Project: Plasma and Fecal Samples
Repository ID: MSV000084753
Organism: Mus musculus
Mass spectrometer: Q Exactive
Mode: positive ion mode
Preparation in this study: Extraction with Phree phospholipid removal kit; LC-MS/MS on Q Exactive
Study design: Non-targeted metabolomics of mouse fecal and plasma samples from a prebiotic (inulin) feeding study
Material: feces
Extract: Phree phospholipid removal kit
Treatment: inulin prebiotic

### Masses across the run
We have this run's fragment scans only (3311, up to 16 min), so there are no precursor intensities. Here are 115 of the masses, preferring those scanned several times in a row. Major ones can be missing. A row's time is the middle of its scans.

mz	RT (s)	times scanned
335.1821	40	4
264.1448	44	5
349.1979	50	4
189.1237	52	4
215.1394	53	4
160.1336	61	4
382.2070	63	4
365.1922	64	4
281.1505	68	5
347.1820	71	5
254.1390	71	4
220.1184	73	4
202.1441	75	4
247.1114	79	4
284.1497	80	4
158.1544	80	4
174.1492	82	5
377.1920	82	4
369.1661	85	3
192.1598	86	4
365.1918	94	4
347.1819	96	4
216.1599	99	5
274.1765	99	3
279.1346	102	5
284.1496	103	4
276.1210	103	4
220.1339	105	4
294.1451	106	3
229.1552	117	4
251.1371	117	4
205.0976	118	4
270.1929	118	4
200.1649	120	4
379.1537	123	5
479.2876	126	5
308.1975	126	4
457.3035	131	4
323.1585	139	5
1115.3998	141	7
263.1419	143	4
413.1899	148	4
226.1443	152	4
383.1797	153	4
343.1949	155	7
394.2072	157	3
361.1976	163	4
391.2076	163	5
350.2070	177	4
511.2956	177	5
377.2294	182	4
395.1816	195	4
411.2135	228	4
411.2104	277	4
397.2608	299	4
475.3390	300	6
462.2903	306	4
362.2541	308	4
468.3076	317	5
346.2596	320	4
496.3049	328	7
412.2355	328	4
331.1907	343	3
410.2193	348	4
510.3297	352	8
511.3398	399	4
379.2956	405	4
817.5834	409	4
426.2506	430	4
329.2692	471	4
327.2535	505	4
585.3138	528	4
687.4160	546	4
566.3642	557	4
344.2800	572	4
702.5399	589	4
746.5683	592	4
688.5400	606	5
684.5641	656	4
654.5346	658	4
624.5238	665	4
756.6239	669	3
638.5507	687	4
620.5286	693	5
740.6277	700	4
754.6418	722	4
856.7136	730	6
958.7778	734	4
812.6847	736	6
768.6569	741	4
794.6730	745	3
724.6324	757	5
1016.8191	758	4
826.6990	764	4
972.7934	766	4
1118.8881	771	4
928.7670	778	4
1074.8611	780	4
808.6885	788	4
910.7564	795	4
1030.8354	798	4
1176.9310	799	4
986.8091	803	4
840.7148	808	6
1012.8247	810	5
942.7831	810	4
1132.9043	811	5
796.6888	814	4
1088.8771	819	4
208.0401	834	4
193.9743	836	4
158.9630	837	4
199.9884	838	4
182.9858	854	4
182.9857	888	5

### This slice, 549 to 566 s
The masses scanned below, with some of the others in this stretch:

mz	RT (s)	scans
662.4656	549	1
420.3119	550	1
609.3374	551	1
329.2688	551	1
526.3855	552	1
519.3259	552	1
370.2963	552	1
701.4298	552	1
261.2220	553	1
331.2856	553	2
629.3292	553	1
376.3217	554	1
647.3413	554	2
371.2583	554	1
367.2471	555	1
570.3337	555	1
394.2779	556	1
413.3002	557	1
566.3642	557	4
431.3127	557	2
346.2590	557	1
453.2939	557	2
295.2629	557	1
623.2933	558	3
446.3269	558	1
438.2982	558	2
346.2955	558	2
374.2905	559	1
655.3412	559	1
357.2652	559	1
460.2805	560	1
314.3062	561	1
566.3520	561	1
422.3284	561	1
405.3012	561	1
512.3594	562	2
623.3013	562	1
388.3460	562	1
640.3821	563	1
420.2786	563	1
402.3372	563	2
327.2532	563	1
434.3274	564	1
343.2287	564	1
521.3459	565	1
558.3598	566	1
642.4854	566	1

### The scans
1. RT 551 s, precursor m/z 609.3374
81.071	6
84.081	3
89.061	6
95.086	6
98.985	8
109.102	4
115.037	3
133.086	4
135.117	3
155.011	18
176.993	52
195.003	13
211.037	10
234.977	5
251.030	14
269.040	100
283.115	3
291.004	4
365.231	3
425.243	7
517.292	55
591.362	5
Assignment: Ion formula probably C27H55NaO11P+. Estimated probability 0.57.
Peak assignments: 251.030 C6H13NaO7P+; 195.003 C3H9NaO6P+; 176.993 C3H7NaO5P+; 95.086 C7H11+; 89.061 C4H9O2+; 81.071 C6H9+
Structure candidates for C27H55O11P [M+Na]+, most likely first: CCCCCCCCCCCCCCCCCC(=O)OCC(O)COP(=O)(OCC(O)CO)OCC(O)CO (in silico), p=0.15; other, p=0.85

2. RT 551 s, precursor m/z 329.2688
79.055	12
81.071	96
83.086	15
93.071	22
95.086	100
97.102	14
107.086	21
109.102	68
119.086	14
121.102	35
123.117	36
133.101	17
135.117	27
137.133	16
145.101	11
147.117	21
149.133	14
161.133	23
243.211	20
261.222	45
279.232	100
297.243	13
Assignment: A weak lead: FA 18:1;O2 methyl ester, C19H36O4, [M+H]+. Estimated probability 0.68.
Peak assignments: 297.243 C18H33O3+ (loss of CH4O); 279.232 C18H31O2+; 261.222 C18H29O+; 243.211 C18H27+; 161.133 C12H17+; 149.133 C11H17+; 147.117 C11H15+; 145.101 C11H13+; 137.133 C10H17+ (loss of C9H20O4); 135.117 C10H15+; 133.101 C10H13+; 123.117 C9H15+; 121.102 C9H13+; 119.086 C9H11+; 109.102 C8H13+; 107.086 C8H11+; 97.102 C7H13+; 95.086 C7H11+; 93.071 C7H9+; 83.086 C6H11+; 81.071 C6H9+; 79.055 C6H7+

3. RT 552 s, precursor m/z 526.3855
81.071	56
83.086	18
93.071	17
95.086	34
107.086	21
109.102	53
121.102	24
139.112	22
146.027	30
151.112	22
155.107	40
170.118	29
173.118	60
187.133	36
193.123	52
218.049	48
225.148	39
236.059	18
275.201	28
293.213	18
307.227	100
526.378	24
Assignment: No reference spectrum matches. Ranked ion formulas (unconfirmed): C28H52N3O6+, score 0.45. By mass alone: 151.112 C10H15O+, 121.102 C9H13+, 109.102 C8H13+, 107.086 C8H11+, 95.086 C7H11+, 93.071 C7H9+, 83.086 C6H11+, 81.071 C6H9+.

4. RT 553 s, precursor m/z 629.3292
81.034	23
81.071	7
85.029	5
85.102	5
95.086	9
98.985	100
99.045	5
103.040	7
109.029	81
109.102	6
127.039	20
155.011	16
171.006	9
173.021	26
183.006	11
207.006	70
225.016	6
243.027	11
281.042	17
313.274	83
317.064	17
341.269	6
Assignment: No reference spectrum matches. Ranked ion formulas (unconfirmed): C28H54O13P+, score 0.66; C33H50NaO10+, score 0.15. Top candidate: [M+H]+ of C28H53O13P. Assuming C28H54O13P+: assigned ions: 341.269 C20H37O4+, 317.064 C9H18O10P+, 313.274 C19H37O3+, 281.042 C9H14O8P+, 243.027 C6H12O8P+, 225.016 C6H10O7P+, 207.006 C6H8O6P+, 183.006 C4H8O6P+, 173.021 C3H10O6P+, 171.006 C3H8O6P+, 155.011 C3H8O5P+, 127.039 C6H7O3+, 109.102 C8H13+, 109.029 C6H5O2+, 103.040 C4H7O3+, 99.045 C5H7O2+, 98.985 H4O4P+, 95.086 C7H11+, 85.102 C6H13+, 85.029 C4H5O2+, 81.071 C6H9+, 81.034 C5H5O+.

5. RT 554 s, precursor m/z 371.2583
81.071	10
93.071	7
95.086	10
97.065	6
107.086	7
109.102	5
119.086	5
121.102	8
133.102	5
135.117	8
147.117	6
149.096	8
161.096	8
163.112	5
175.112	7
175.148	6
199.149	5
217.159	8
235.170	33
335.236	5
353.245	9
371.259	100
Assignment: Likely 3-oxochola-4,6-dien-24-oate, CC(CCC(=O)O)C1CCC2C3C=CC4=CC(=O)CCC4(C)C3CCC12C (C24H34O3, [M+H]+). Estimated probability 0.86. Class: Steroids and steroid derivatives.
Peak assignments: 371.259 C24H35O3+ (precursor); 335.236 C24H31O+ (loss of 2 H2O); 235.170 C15H23O2+ (loss of C9H12O); 217.159 C15H21O+ (loss of C9H14O2); 199.149 C15H19+ (loss of C9H16O3); 175.148 C13H19+ (loss of C11H16O3); 175.112 C12H15O+ (loss of C12H20O2); 163.112 C11H15O+; 161.096 C11H13O+; 149.096 C10H13O+; 147.117 C11H15+; 135.117 C10H15+; 133.102 C10H13+; 121.102 C9H13+; 119.086 C9H11+; 109.102 C8H13+; 107.086 C8H11+; 97.065 C6H9O+; 95.086 C7H11+; 93.071 C7H9+; 81.071 C6H9+
Structure candidates for C24H34O3 [M+H]+, most likely first: 3-oxochola-4,6-dien-24-oate, CC(CCC(=O)O)C1CCC2C3C=CC4=CC(=O)CCC4(C)C3CCC12C, p=0.86; other, p=0.14

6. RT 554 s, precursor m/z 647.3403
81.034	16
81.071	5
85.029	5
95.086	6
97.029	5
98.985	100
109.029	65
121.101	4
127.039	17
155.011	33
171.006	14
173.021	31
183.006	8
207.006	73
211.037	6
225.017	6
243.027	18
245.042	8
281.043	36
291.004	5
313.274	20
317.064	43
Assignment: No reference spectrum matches. Ranked ion formulas (unconfirmed): C33H52NaO11+, score 0.20. By mass alone: 127.039 C6H7O3+, 109.029 C6H5O2+, 97.029 C5H5O2+, 95.086 C7H11+, 85.029 C4H5O2+, 81.071 C6H9+, 81.034 C5H5O+.

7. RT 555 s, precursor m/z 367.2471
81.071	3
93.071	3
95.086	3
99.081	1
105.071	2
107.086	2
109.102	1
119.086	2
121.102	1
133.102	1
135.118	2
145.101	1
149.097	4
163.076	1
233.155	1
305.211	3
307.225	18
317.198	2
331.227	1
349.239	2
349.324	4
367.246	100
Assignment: Ion formula probably C19H36NaO5+. This ion alone may not settle the call. Estimated probability 0.62.
Peak assignments: 367.246 C19H36NaO5+ (precursor); 307.225 C17H32NaO3+ (loss of C2H4O2); 163.076 C10H11O2+; 149.097 C10H13O+; 145.101 C11H13+; 135.118 C10H15+; 133.102 C10H13+; 121.102 C9H13+; 119.086 C9H11+; 109.102 C8H13+; 107.086 C8H11+; 105.071 C8H9+; 99.081 C6H11O+; 95.086 C7H11+; 93.071 C7H9+; 81.071 C6H9+

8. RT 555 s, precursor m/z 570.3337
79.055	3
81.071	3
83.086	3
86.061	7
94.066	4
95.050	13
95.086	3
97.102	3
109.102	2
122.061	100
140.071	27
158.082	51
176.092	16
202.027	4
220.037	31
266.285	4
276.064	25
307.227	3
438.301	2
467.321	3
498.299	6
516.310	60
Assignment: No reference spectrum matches. Formula: undetermined. By mass alone: 158.082 C7H12NO3+, 122.061 C7H8NO+, 95.050 C6H7O+, 86.061 C4H8NO+.

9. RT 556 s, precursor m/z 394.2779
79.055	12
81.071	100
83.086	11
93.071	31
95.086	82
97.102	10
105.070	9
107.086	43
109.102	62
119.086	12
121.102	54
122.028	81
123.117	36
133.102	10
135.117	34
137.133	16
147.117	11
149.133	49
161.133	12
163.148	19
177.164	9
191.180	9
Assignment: [M+H]+ of C23H39NO2S; best candidate, uncertain: S-geranylgeranyl-cysteine, CC(C)=CCCC(C)=CCCC(C)=CCCC(C)=CCSCC(N)C(=O)O. Estimated probability 0.59. Class: Prenol lipids.
Peak assignments: 191.180 C14H23+; 177.164 C13H21+; 163.148 C12H19+; 161.133 C12H17+; 149.133 C11H17+; 147.117 C11H15+; 137.133 C10H17+; 135.117 C10H15+; 133.102 C10H13+; 123.117 C9H15+; 122.028 C3H8NO2S+; 121.102 C9H13+; 119.086 C9H11+; 109.102 C8H13+; 107.086 C8H11+; 105.070 C8H9+; 97.102 C7H13+; 95.086 C7H11+; 93.071 C7H9+; 83.086 C6H11+; 81.071 C6H9+; 79.055 C6H7+
Structure candidates for C23H39NO2S [M+H]+, most likely first: S-geranylgeranyl-cysteine, CC(C)=CCCC(C)=CCCC(C)=CCCC(C)=CCSCC(N)C(=O)O, p=0.59; CC(C)=CCCC(C)=CCC(C=C(C)CCC=C(C)C)SCC(N)C(=O)O, p=0.06; CC(C)=CCCC(C)=CCCC(C)=CCCC(C)=CCNC(CS)C(=O)O, p=0.05; CC(C)=CCCC(C)=CCCC(C)=CCCC(C)=CCOC(=O)C(N)CS, p=0.03; other, p=0.27

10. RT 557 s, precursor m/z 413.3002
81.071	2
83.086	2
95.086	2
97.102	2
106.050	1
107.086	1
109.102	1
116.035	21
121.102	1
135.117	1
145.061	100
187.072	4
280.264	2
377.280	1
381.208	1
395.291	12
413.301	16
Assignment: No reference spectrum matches. Ranked ion formulas (unconfirmed): C22H41N2O5+, score 0.84. Top candidate: [M+H]+ of C22H40N2O5. Assuming C22H41N2O5+: peaks explained: 395.291 C22H39N2O4+, 145.061 C5H9N2O3+, 116.035 C4H6NO3+. Losses from the precursor: H2O to 395.291.

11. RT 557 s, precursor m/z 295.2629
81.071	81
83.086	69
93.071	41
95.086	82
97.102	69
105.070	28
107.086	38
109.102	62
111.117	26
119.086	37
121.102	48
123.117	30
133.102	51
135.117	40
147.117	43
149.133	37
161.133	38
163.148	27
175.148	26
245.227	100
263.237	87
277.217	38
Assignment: A weak lead: FA 18:1;O methyl ester, C19H36O3, [M+H-H2O]+. Estimated probability 0.64.
Peak assignments: 263.237 C18H31O+ (loss of CH4O); 245.227 C18H29+; 163.148 C12H19+ (loss of C7H16O2); 161.133 C12H17+; 149.133 C11H17+ (loss of C8H18O2); 147.117 C11H15+; 135.117 C10H15+ (loss of C9H20O2); 133.102 C10H13+; 123.117 C9H15+ (loss of C10H20O2); 121.102 C9H13+ (loss of C10H22O2); 119.086 C9H11+; 111.117 C8H15+ (loss of C11H20O2); 109.102 C8H13+ (loss of C11H22O2); 107.086 C8H11+ (loss of C11H24O2); 105.070 C8H9+; 97.102 C7H13+ (loss of C12H22O2); 95.086 C7H11+; 93.071 C7H9+; 83.086 C6H11+; 81.071 C6H9+

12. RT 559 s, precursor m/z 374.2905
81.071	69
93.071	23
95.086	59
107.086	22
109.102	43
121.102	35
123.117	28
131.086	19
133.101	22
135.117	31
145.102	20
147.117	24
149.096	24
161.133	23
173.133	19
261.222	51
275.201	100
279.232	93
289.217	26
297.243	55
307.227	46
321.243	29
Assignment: C20H40NO5+; most likely C20H36O5 as [M+NH4]+. No structure assigned. Estimated probability 0.77.
Peak assignments: 321.243 C20H33O3+ (loss of 2 H2O + NH3); 307.227 C19H31O3+; 297.243 C18H33O3+ (loss of C2H7NO2); 289.217 C19H29O2+; 279.232 C18H31O2+; 275.201 C18H27O2+; 261.222 C18H29O+; 173.133 C13H17+; 161.133 C12H17+; 149.096 C10H13O+; 147.117 C11H15+; 145.102 C11H13+; 135.117 C10H15+; 133.101 C10H13+; 131.086 C10H11+; 123.117 C9H15+; 121.102 C9H13+; 109.102 C8H13+; 107.086 C8H11+; 95.086 C7H11+; 93.071 C7H9+; 81.071 C6H9+

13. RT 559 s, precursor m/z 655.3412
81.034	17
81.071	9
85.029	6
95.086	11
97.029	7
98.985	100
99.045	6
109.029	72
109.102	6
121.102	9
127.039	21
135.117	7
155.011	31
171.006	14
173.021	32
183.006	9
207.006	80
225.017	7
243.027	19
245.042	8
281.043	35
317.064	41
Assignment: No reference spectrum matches. Formula: undetermined. By mass alone: 135.117 C10H15+, 127.039 C6H7O3+, 121.102 C9H13+, 109.102 C8H13+, 109.029 C6H5O2+, 99.045 C5H7O2+, 97.029 C5H5O2+, 95.086 C7H11+, 85.029 C4H5O2+, 81.071 C6H9+, 81.034 C5H5O+.

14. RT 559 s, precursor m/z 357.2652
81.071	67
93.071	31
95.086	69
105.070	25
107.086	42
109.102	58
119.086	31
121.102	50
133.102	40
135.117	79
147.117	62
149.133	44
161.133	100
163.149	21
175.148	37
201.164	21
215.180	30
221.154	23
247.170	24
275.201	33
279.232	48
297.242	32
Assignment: Comes out with scan 12, and the two masses fit one molecule, C20H36O5, as [M+NH4]+ there and [M+H]+ here. That would make the ion C20H37O5+.
Peak assignments: 297.242 C18H33O3+ (loss of C2H4O2); 279.232 C18H31O2+ (loss of C2H6O3); 275.201 C18H27O2+; 175.148 C13H19+; 163.149 C12H19+ (loss of C8H18O5); 161.133 C12H17+; 149.133 C11H17+; 147.117 C11H15+; 135.117 C10H15+; 133.102 C10H13+; 121.102 C9H13+; 119.086 C9H11+; 109.102 C8H13+; 107.086 C8H11+; 105.070 C8H9+; 95.086 C7H11+; 93.071 C7H9+; 81.071 C6H9+

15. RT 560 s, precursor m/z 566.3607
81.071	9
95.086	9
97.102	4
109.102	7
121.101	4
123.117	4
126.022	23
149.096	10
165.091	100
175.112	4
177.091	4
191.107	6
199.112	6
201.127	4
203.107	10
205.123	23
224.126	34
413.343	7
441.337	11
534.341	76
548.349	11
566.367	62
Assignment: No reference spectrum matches. Formula: undetermined. By mass alone: 149.096 C10H13O+, 109.102 C8H13+, 95.086 C7H11+, 81.071 C6H9+.

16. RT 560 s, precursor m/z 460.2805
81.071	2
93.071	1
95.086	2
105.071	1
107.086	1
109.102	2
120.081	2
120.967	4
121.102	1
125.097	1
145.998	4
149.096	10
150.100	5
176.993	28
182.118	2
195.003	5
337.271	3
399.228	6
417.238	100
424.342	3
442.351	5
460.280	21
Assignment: A weak lead: LPE O-16:1, C21H44NO6P, [M+Na]+. Estimated probability 0.53.
Peak assignments: 460.280 C21H44NNaO6P+ (precursor); 417.238 C19H39NaO6P+ (loss of C2H5N); 399.228 C19H37NaO5P+ (loss of C2H7NO); 195.003 C3H9NaO6P+; 176.993 C3H7NaO5P+; 149.096 C10H13O+; 145.998 C2H6NNaO3P+

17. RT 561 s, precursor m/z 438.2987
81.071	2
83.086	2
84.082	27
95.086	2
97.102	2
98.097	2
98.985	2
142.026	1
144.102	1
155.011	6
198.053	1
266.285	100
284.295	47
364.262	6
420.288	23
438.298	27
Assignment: Appears at about the same time as scan 16, and together they fit one molecule, C21H44NO6P, as [M+Na]+ there and [M+H]+ here. LPE O-16:1, C21H44NO6P, [M+H]+ (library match).
Peak assignments: 438.298 C21H45NO6P+ (precursor); 420.288 C21H43NO5P+ (loss of H2O); 364.262 C18H39NO4P+ (loss of C3H6O2); 284.295 C18H38NO+ (loss of C3H7O5P); 266.285 C18H36N+ (loss of C3H9O6P); 198.053 C5H13NO5P+; 155.011 C3H8O5P+; 142.026 C2H9NO4P+; 98.985 H4O4P+; 98.097 C6H12N+; 97.102 C7H13+; 95.086 C7H11+; 84.082 C5H10N+; 83.086 C6H11+; 81.071 C6H9+

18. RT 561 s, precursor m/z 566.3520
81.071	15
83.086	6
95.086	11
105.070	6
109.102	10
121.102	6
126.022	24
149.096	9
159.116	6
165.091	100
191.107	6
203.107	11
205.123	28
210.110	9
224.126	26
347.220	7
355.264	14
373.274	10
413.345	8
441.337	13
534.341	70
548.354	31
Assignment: Ion formula probably C31H52NO6S+. This scan alone may not settle the call. Estimated probability 0.78.
Peak assignments: 441.337 C29H45O3+ (loss of C2H7NO3S); 413.345 C25H49O2S+ (loss of C6H3NO4); 373.274 C24H37O3+ (loss of C7H15NO3S); 355.264 C24H35O2+; 205.123 C13H17O2+; 203.107 C13H15O2+; 191.107 C12H15O2+; 165.091 C10H13O2+; 149.096 C10H13O+; 126.022 C2H8NO3S+; 121.102 C9H13+; 109.102 C8H13+; 105.070 C8H9+; 95.086 C7H11+; 83.086 C6H11+; 81.071 C6H9+

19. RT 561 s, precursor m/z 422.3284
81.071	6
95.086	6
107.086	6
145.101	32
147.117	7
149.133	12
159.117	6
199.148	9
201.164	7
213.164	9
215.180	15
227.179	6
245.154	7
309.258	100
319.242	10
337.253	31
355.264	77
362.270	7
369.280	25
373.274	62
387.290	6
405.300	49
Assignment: [M+NH4]+ of C25H40O4: methyl (3alpha)-3-hydroxy-12-oxocholan-24-oate, COC(=O)CCC(C)C1CCC2C3CCC4CC(O)CCC4(C)C3CC(=O)C12C, or an isomer much like it. Estimated probability 0.91.
Peak assignments: 405.300 C25H41O4+ (loss of NH3); 387.290 C25H39O3+ (loss of H2O + NH3); 373.274 C24H37O3+; 369.280 C25H37O2+ (loss of 2 H2O + NH3); 362.270 C22H36NO3+ (loss of C3H8O); 355.264 C24H35O2+; 337.253 C24H33O+; 319.242 C24H31+; 309.258 C23H33+; 227.179 C17H23+; 215.180 C16H23+; 213.164 C16H21+; 201.164 C15H21+; 199.148 C15H19+; 159.117 C12H15+; 149.133 C11H17+; 147.117 C11H15+; 145.101 C11H13+; 107.086 C8H11+; 95.086 C7H11+; 81.071 C6H9+
Structure candidates for C25H40O4 [M+NH4]+, most likely first: methyl (3alpha)-3-hydroxy-12-oxocholan-24-oate, COC(=O)CCC(C)C1CCC2C3CCC4CC(O)CCC4(C)C3CC(=O)C12C, p=0.36; COC1CCC2(C)C(CCC3C2CC(=O)C2(C)C(C(C)CCC(=O)O)CCC32)C1, p=0.09; COC(=O)CCC(C)C1CCC2C3CCC4CCCCC4(C)C3C(O)C(=O)C12C, p=0.03; other, p=0.52

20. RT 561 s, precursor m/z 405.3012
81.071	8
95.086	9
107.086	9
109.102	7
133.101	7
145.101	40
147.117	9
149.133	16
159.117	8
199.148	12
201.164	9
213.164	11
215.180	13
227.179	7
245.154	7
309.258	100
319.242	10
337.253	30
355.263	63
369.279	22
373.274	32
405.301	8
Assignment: Appears at about the same time as scan 19, and together they fit one molecule, C25H40O4, as [M+NH4]+ there and [M+H]+ here. methyl (3alpha)-3-hydroxy-12-oxocholan-24-oate, C25H40O4, [M+H]+, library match (level 2). SMILES COC(=O)CCC(C)C1CCC2C3CCC4CC(O)CCC4(C)C3CC(=O)C12C A positional isomer or stereoisomer could give the same spectrum.
Peak assignments: 405.301 C25H41O4+ (precursor); 373.274 C24H37O3+ (loss of CH4O); 369.279 C25H37O2+ (loss of 2 H2O); 355.263 C24H35O2+; 337.253 C24H33O+; 319.242 C24H31+; 309.258 C23H33+; 245.154 C16H21O2+ (loss of C9H20O2); 227.179 C17H23+ (loss of C8H18O4); 215.180 C16H23+ (loss of C9H18O4); 213.164 C16H21+ (loss of C9H20O4); 201.164 C15H21+; 199.148 C15H19+; 159.117 C12H15+; 149.133 C11H17+; 147.117 C11H15+; 145.101 C11H13+; 133.101 C10H13+; 109.102 C8H13+; 107.086 C8H11+; 95.086 C7H11+; 81.071 C6H9+

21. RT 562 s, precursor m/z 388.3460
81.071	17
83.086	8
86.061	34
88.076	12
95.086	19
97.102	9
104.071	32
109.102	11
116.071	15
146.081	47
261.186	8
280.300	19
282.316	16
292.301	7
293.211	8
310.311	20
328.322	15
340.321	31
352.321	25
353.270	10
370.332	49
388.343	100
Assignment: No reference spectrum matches. Formula: undetermined. By mass alone: 146.081 C6H12NO3+, 116.071 C5H10NO2+, 109.102 C8H13+, 104.071 C4H10NO2+, 97.102 C7H13+, 95.086 C7H11+, 88.076 C4H10NO+, 86.061 C4H8NO+, 83.086 C6H11+, 81.071 C6H9+.

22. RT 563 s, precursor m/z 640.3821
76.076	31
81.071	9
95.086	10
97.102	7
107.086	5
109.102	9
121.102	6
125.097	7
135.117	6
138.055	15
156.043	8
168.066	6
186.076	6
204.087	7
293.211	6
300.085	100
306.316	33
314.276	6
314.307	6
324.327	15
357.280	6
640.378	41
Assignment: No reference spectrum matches. Ranked ion formulas (unconfirmed): C30H59NO11P+, score 0.21. By mass alone: 138.055 C7H8NO2+, 135.117 C10H15+, 125.097 C8H13O+, 121.102 C9H13+, 109.102 C8H13+, 107.086 C8H11+, 97.102 C7H13+, 95.086 C7H11+, 81.071 C6H9+, 76.076 C3H10NO+.

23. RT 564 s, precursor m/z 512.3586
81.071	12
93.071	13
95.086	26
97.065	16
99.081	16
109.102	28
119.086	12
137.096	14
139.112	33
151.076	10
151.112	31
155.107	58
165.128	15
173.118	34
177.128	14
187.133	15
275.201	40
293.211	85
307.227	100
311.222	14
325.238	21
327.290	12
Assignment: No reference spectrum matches. Ranked ion formulas (unconfirmed): C28H50NO7+, score 0.84. Assuming C28H50NO7+: peaks explained: 327.290 C20H39O3+, 325.238 C19H33O4+, 311.222 C18H31O4+, 307.227 C19H31O3+, 293.211 C18H29O3+, 275.201 C18H27O2+, 187.133 C10H19O3+, 177.128 C12H17O+, 173.118 C9H17O3+, 165.128 C11H17O+, 155.107 C9H15O2+, 151.112 C10H15O+, 151.076 C9H11O2+, 139.112 C9H15O+, 137.096 C9H13O+, 119.086 C9H11+, 109.102 C8H13+, 99.081 C6H11O+, 97.065 C6H9O+, 95.086 C7H11+, 93.071 C7H9+, 81.071 C6H9+.

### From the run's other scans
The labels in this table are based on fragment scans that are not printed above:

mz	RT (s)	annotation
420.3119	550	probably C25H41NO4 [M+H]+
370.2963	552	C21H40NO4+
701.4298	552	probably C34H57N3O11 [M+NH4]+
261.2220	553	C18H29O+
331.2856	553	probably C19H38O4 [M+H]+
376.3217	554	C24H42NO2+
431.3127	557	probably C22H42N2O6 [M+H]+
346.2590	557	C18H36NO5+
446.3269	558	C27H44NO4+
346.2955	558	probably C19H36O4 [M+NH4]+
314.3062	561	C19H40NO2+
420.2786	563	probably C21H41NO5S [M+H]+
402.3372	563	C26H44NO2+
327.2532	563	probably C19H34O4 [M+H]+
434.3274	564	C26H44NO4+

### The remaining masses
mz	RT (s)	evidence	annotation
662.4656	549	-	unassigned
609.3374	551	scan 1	tentatively C27H55NaO11P+
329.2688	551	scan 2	tentatively FA 18:1;O2 methyl ester, C19H36O4 [M+H]+
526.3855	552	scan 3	unassigned
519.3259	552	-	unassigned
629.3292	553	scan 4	unassigned
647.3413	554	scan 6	unassigned
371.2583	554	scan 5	likely 3-oxochola-4,6-dien-24-oate, C24H34O3 [M+H]+
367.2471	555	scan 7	tentatively C19H36NaO5+
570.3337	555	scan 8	unassigned
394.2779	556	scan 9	tentatively S-geranylgeranyl-cysteine, C23H39NO2S [M+H]+
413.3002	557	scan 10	unassigned
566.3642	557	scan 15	unassigned
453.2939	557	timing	probably [M+Na]+ of the molecule that gives 431.3127 (C22H42N2O6)
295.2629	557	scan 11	tentatively FA 18:1;O methyl ester, C19H36O3 [M+H-H2O]+
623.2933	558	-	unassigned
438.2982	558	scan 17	putatively LPE O-16:1, C21H44NO6P [M+H]+
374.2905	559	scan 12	probably C20H36O5 [M+NH4]+
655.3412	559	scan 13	unassigned
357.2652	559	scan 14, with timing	probably [M+H]+ of the molecule that gives 374.2905 (C20H36O5)
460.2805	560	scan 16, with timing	probably [M+Na]+ of the molecule that gives 438.2982 (putatively LPE O-16:1)
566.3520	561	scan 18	tentatively C31H52NO6S+
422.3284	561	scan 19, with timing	probably [M+NH4]+ of the molecule that gives 405.3012 (C25H40O4)
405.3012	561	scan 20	putatively methyl (3alpha)-3-hydroxy-12-oxocholan-24-oate, C25H40O4 [M+H]+
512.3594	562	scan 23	unassigned
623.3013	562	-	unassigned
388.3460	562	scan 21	unassigned
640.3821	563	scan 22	unassigned
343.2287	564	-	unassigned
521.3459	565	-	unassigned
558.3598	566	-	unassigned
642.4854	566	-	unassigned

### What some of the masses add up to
- At 557 s, 2 masses probably come from one molecule, C22H42N2O6: 431.3127 [M+H]+ and 453.2939 [M+Na]+.
- At 558 s, 2 masses probably come from one molecule, putatively LPE O-16:1 (C21H44NO6P): 438.2982 [M+H]+ and 460.2805 [M+Na]+.
- At 559 s, 2 masses probably come from one molecule, C20H36O5: 374.2905 [M+NH4]+ and 357.2652 [M+H]+.
- At 561 s, 2 masses probably come from one molecule, putatively methyl (3alpha)-3-hydroxy-12-oxocholan-24-oate (C25H40O4): 405.3012 [M+H]+ and 422.3284 [M+NH4]+.